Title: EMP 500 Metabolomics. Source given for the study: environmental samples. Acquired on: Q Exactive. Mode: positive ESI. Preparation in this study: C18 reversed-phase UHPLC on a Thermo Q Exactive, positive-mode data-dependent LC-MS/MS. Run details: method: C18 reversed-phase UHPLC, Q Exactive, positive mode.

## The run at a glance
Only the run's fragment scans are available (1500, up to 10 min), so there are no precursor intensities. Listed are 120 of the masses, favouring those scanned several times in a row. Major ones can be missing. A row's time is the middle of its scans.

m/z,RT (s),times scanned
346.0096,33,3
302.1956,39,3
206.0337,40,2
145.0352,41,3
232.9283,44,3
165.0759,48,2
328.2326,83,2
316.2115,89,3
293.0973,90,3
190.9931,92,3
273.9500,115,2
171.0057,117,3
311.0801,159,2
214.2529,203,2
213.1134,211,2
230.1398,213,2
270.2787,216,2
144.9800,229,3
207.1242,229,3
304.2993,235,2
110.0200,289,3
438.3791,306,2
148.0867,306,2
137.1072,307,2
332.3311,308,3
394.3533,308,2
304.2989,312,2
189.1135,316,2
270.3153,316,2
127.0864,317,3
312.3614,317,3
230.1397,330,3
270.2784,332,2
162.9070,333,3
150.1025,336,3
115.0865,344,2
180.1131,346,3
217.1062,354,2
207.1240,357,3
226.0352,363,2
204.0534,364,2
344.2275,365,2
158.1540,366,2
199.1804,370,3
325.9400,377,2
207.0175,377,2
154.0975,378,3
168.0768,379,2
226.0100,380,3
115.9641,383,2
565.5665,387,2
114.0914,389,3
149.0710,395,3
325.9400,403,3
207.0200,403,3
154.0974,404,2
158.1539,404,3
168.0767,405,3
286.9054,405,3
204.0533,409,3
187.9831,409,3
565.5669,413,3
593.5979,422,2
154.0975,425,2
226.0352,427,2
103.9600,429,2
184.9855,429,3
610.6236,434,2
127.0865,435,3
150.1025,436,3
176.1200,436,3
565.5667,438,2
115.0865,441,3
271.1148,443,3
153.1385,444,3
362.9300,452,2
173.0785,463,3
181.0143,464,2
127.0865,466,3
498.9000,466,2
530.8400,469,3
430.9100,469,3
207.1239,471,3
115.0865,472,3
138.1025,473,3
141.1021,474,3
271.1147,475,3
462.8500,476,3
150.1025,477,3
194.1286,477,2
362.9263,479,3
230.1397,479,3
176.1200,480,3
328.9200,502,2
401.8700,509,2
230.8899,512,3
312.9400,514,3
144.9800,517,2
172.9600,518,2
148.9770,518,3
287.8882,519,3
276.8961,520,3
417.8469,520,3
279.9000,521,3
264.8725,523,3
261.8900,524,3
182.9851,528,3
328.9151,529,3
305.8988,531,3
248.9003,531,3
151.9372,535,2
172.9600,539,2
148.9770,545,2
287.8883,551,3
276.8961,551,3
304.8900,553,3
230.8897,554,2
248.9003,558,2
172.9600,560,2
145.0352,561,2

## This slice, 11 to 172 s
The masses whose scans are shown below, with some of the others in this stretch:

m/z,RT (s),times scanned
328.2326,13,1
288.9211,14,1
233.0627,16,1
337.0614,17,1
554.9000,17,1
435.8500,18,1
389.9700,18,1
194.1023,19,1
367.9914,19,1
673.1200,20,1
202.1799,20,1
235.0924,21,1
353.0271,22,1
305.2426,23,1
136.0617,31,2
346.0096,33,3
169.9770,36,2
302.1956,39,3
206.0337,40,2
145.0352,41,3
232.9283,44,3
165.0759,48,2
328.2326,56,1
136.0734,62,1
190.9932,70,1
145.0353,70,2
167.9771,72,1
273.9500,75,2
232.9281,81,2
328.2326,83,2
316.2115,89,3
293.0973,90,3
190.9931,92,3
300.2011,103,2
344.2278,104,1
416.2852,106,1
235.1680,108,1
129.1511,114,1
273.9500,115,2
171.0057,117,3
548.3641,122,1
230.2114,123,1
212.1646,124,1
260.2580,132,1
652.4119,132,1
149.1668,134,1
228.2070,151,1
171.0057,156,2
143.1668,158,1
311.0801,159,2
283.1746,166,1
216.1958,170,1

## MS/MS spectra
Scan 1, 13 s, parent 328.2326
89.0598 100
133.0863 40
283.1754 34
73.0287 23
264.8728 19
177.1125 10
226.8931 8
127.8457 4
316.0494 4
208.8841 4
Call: [M+NH4]+ of C14H30O7; best candidate, uncertain: CCOCCOCCOCCOCCOCCOCCO. Estimated probability 0.60. Class: Organooxygen compounds.
Candidates for C14H30O7 [M+NH4]+, with the chance of each:
  CCOCCOCCOCCOCCOCCOCCO, p=0.60
  not listed, p=0.40
Fragment ions:
  m/z 73.0287 C3H5O2+
  m/z 89.0598 C4H9O2+
  m/z 133.0863 C6H13O3+
  m/z 177.1125 C8H17O4+
  m/z 283.1754 C12H27O7+ loss of C2H7N

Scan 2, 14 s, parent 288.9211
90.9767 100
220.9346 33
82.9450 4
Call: Likely inorganic or metal-containing ion. Estimated probability 0.80.

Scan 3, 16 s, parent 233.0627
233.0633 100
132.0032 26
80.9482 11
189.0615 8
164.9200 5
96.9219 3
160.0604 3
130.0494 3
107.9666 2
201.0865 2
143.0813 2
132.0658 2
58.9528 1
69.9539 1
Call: Ion formula probably C7H14NaO7+. Another ion of the same compound would help confirm this.

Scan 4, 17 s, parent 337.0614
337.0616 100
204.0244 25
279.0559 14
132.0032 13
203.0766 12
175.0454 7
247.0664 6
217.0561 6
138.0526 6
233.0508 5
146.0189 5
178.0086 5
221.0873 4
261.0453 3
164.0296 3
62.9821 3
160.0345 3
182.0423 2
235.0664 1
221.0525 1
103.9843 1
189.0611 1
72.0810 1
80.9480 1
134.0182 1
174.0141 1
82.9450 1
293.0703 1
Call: Candidate ion formulas, none certain: C9H13N4O10+, score 0.08.

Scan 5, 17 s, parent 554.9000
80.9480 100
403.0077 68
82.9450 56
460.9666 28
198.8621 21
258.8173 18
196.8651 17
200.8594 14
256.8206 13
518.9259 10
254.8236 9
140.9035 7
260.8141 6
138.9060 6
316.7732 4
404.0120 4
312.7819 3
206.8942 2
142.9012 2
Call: Likely inorganic or metal-containing ion. Estimated probability 0.80.

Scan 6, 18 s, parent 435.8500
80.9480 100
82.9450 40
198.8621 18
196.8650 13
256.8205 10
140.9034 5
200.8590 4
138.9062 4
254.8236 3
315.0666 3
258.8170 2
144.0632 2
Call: Likely inorganic or metal-containing ion. Estimated probability 0.80.

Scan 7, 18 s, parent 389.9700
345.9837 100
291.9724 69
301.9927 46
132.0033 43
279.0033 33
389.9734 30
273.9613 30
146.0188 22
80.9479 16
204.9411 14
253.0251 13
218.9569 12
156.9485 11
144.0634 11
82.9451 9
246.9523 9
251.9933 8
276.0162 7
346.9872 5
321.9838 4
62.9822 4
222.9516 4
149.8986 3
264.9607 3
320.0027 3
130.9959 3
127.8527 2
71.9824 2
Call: Likely inorganic or metal-containing ion. This scan alone may not settle the call. Estimated probability 0.78.

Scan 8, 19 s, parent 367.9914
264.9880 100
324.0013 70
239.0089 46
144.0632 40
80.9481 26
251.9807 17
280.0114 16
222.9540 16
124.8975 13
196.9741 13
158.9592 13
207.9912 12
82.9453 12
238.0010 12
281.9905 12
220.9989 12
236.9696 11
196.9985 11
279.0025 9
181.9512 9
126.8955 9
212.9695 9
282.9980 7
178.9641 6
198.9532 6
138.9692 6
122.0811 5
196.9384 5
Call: Likely metal adduct ion. This scan alone may not settle the call. Estimated probability 0.76.

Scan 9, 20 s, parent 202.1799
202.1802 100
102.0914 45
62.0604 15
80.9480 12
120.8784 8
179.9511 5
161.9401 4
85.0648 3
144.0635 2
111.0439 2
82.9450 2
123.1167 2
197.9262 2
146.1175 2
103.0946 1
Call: Likely 4-Hydroxy-1-(2-hydroxyethyl)-2,2,6,6-tetramethylpiperidine, CC1(C)CC(O)CC(C)(C)N1CCO (C11H23NO2, [M+H]+). Estimated probability 0.75. Class: Piperidines.
Candidates for C11H23NO2 [M+H]+, with the chance of each:
  4-Hydroxy-1-(2-hydroxyethyl)-2,2,6,6-tetramethylpiperidine, CC1(C)CC(O)CC(C)(C)N1CCO, p=0.75
  1-(2-hydroxyethyl)-2,2,5,6-tetramethylpiperidin-4-ol, CC1C(O)CC(C)(C)N(CCO)C1C, p=0.04
  1-(2-hydroxyethyl)-2,2,5,5-tetramethylpiperidin-4-ol, CC1(C)CN(CCO)C(C)(C)CC1O, p=0.04
  not listed, p=0.17
Fragment ions:
  m/z 62.0604 C2H8NO+ loss of C9H16O
  m/z 85.0648 C5H9O+ loss of C6H15NO
  m/z 102.0914 C5H12NO+ loss of C6H12O
  m/z 202.1802 C11H24NO2+ precursor

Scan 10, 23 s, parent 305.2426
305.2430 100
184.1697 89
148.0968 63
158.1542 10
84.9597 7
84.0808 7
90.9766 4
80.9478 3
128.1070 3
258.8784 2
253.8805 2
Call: Candidate ion formulas, none certain: C15H33N2O4+, score 0.49. Low-mass fragments fit 158.1542 C9H20NO+, 148.0968 C6H14NO3+, 84.0808 C5H10N+.

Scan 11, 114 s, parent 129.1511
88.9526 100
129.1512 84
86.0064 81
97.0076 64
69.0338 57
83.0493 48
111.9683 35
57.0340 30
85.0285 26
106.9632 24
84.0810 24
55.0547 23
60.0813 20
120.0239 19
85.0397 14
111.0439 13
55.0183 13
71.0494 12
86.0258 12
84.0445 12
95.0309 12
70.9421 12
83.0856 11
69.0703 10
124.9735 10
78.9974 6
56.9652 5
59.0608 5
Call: Low-mass fragments fit 60.0813 C3H10N+.

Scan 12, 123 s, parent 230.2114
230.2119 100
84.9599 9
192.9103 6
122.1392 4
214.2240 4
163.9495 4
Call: Ion formula probably C13H28NO2+.

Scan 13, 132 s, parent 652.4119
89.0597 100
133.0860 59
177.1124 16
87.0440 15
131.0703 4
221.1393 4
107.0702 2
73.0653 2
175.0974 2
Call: C28H58O15, [M+NH4]+: HO-PEG14-OH or an isomer (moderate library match). OCCOCCOCCOCCOCCOCCOCCOCCOCCOCCOCCOCCOCCOCCO.
Fragment ions:
  m/z 73.0653 C4H9O+
  m/z 87.0440 C4H7O2+
  m/z 89.0597 C4H9O2+
  m/z 131.0703 C6H11O3+
  m/z 133.0860 C6H13O3+
  m/z 175.0974 C8H15O4+
  m/z 177.1124 C8H17O4+
  m/z 221.1393 C10H21O5+

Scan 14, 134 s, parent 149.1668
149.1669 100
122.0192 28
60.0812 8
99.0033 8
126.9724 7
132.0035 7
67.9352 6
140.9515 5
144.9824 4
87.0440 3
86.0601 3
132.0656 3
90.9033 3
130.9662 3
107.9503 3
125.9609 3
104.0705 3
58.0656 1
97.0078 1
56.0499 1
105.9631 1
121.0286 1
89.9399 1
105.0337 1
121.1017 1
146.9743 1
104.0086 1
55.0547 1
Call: Low-mass fragments fit 60.0812 C3H10N+.

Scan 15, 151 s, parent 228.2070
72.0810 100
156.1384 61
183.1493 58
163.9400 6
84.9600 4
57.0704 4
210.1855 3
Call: Composition C12H26N3O+; not identified further. Estimated probability 0.92.
Fragment ions:
  m/z 72.0810 C4H10N+ loss of C8H16N2O
  m/z 156.1384 C9H18NO+ loss of C3H8N2
  m/z 183.1493 C10H19N2O+ loss of C2H7N

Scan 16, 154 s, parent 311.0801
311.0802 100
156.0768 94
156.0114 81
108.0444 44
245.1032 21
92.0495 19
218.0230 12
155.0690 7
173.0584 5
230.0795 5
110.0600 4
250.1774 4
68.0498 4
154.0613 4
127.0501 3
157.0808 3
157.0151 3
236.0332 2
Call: [M+H]+ of Sulfadimethoxine (C12H14N4O4S); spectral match. COc1cc(NS(=O)(=O)c2ccc(N)cc2)nc(OC)n1 The spectrum does not separate it from Sulfadoxine (COc1ncnc(NS(=O)(=O)c2ccc(N)cc2)c1OC). Compound class: Benzenoids > Benzene and substituted derivatives.
Fragment ions:
  m/z 92.0495 C6H6N+
  m/z 108.0444 C6H6NO+
  m/z 110.0600 C6H8NO+
  m/z 127.0501 C5H7N2O2+ loss of C7H8N2O2S
  m/z 154.0613 C6H8N3O2+ loss of C6H7NO2S
  m/z 156.0114 C6H6NO2S+ loss of C6H9N3O2
  m/z 156.0768 C6H10N3O2+ loss of C6H5NO2S
  m/z 218.0230 C6H8N3O4S+ loss of C6H7N
  m/z 245.1032 C12H13N4O2+ loss of H2O2S
  m/z 311.0802 C12H15N4O4S+ precursor

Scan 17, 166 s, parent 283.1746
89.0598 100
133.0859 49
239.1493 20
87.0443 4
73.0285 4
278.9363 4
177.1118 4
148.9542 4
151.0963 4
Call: [M+H]+ of Hexaethylene glycol (C12H26O7); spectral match. C(COCCO)OCCOCCOCCOCCO. Compound class: Organic oxygen compounds > Organooxygen compounds.
Fragment ions:
  m/z 87.0443 C4H7O2+
  m/z 89.0598 C4H9O2+ (piece *CCOCCO)
  m/z 133.0859 C6H13O3+ (piece *CCOCCOCCO)
  m/z 151.0963 C6H15O4+ (piece *OCCOCCOCCO)
  m/z 177.1118 C8H17O4+ (piece *CCOCCOCCOCCO)
  m/z 239.1493 C10H23O6+ loss of C2H4O

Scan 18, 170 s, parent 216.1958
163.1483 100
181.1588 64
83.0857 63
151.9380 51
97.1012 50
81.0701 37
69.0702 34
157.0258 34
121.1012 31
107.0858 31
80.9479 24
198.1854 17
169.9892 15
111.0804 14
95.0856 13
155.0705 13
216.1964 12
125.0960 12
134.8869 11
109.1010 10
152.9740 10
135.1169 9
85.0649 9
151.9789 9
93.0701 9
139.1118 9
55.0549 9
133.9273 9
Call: Composition C12H26NO2+; not identified further. Estimated probability 1.00.
Fragment ions:
  m/z 55.0549 C4H7+ loss of C8H19NO2
  m/z 69.0702 C5H9+ loss of C7H17NO2
  m/z 81.0701 C6H9+
  m/z 83.0857 C6H11+ loss of C6H15NO2
  m/z 85.0649 C5H9O+ loss of C7H17NO
  m/z 93.0701 C7H9+
  m/z 95.0856 C7H11+
  m/z 97.1012 C7H13+ loss of C5H13NO2
  m/z 107.0858 C8H11+
  m/z 109.1010 C8H13+
  m/z 111.0804 C7H11O+
  m/z 121.1012 C9H13+
  m/z 135.1169 C10H15+
  m/z 139.1118 C9H15O+
  m/z 163.1483 C12H19+ loss of 2 H2O + NH3
  m/z 181.1588 C12H21O+ loss of H2O + NH3
  m/z 198.1854 C12H24NO+ loss of H2O
  m/z 216.1964 C12H26NO2+ precursor

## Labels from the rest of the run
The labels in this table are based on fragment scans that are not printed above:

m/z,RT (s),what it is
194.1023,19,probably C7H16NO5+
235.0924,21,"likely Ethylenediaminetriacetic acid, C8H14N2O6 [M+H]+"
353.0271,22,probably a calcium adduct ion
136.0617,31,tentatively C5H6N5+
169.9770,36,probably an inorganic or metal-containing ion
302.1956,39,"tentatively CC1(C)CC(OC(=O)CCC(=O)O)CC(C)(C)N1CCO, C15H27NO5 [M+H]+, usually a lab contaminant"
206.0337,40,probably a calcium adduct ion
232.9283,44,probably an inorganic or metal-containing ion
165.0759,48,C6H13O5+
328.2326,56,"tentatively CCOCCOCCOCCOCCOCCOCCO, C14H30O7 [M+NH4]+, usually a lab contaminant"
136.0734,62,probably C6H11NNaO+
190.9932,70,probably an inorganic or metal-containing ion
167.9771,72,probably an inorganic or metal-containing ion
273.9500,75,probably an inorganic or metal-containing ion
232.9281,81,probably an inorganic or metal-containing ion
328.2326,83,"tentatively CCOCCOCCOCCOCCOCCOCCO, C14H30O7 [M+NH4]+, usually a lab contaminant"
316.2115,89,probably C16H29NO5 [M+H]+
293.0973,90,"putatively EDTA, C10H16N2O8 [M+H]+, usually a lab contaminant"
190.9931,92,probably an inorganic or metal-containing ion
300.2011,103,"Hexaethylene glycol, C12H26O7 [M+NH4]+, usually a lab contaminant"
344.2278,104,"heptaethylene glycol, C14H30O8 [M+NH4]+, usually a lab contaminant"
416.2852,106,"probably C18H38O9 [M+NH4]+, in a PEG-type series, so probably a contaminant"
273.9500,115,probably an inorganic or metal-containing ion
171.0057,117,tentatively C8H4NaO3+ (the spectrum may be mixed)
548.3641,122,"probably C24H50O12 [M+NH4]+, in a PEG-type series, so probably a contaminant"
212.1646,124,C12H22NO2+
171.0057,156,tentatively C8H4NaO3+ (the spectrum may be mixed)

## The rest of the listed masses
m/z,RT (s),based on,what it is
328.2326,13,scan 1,"tentatively CCOCCOCCOCCOCCOCCOCCO, C14H30O7 [M+NH4]+, usually a lab contaminant"
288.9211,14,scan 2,probably an inorganic or metal-containing ion
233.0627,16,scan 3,tentatively C7H14NaO7+
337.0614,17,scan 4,no label
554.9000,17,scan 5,probably an inorganic or metal-containing ion
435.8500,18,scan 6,probably an inorganic or metal-containing ion
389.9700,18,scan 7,probably an inorganic or metal-containing ion
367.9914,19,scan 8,probably a metal adduct ion
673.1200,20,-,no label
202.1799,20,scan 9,"likely 4-Hydroxy-1-(2-hydroxyethyl)-2,2,6,6-tetramethylpiperidine, C11H23NO2 [M+H]+, usually a lab contaminant"
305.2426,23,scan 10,no label
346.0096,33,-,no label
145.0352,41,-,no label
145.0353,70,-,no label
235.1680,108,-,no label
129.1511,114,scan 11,no label
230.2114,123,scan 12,tentatively C13H28NO2+
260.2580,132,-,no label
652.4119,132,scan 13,"tentatively HO-PEG14-OH or an isomer, C28H58O15 [M+NH4]+, usually a lab contaminant"
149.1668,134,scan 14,no label
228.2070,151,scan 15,C12H26N3O+
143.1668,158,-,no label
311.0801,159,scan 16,"putatively Sulfadimethoxine or an isomer, C12H14N4O4S [M+H]+, often an added standard"
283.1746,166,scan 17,"putatively Hexaethylene glycol, C12H26O7 [M+H]+, usually a lab contaminant"
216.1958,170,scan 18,C12H26NO2+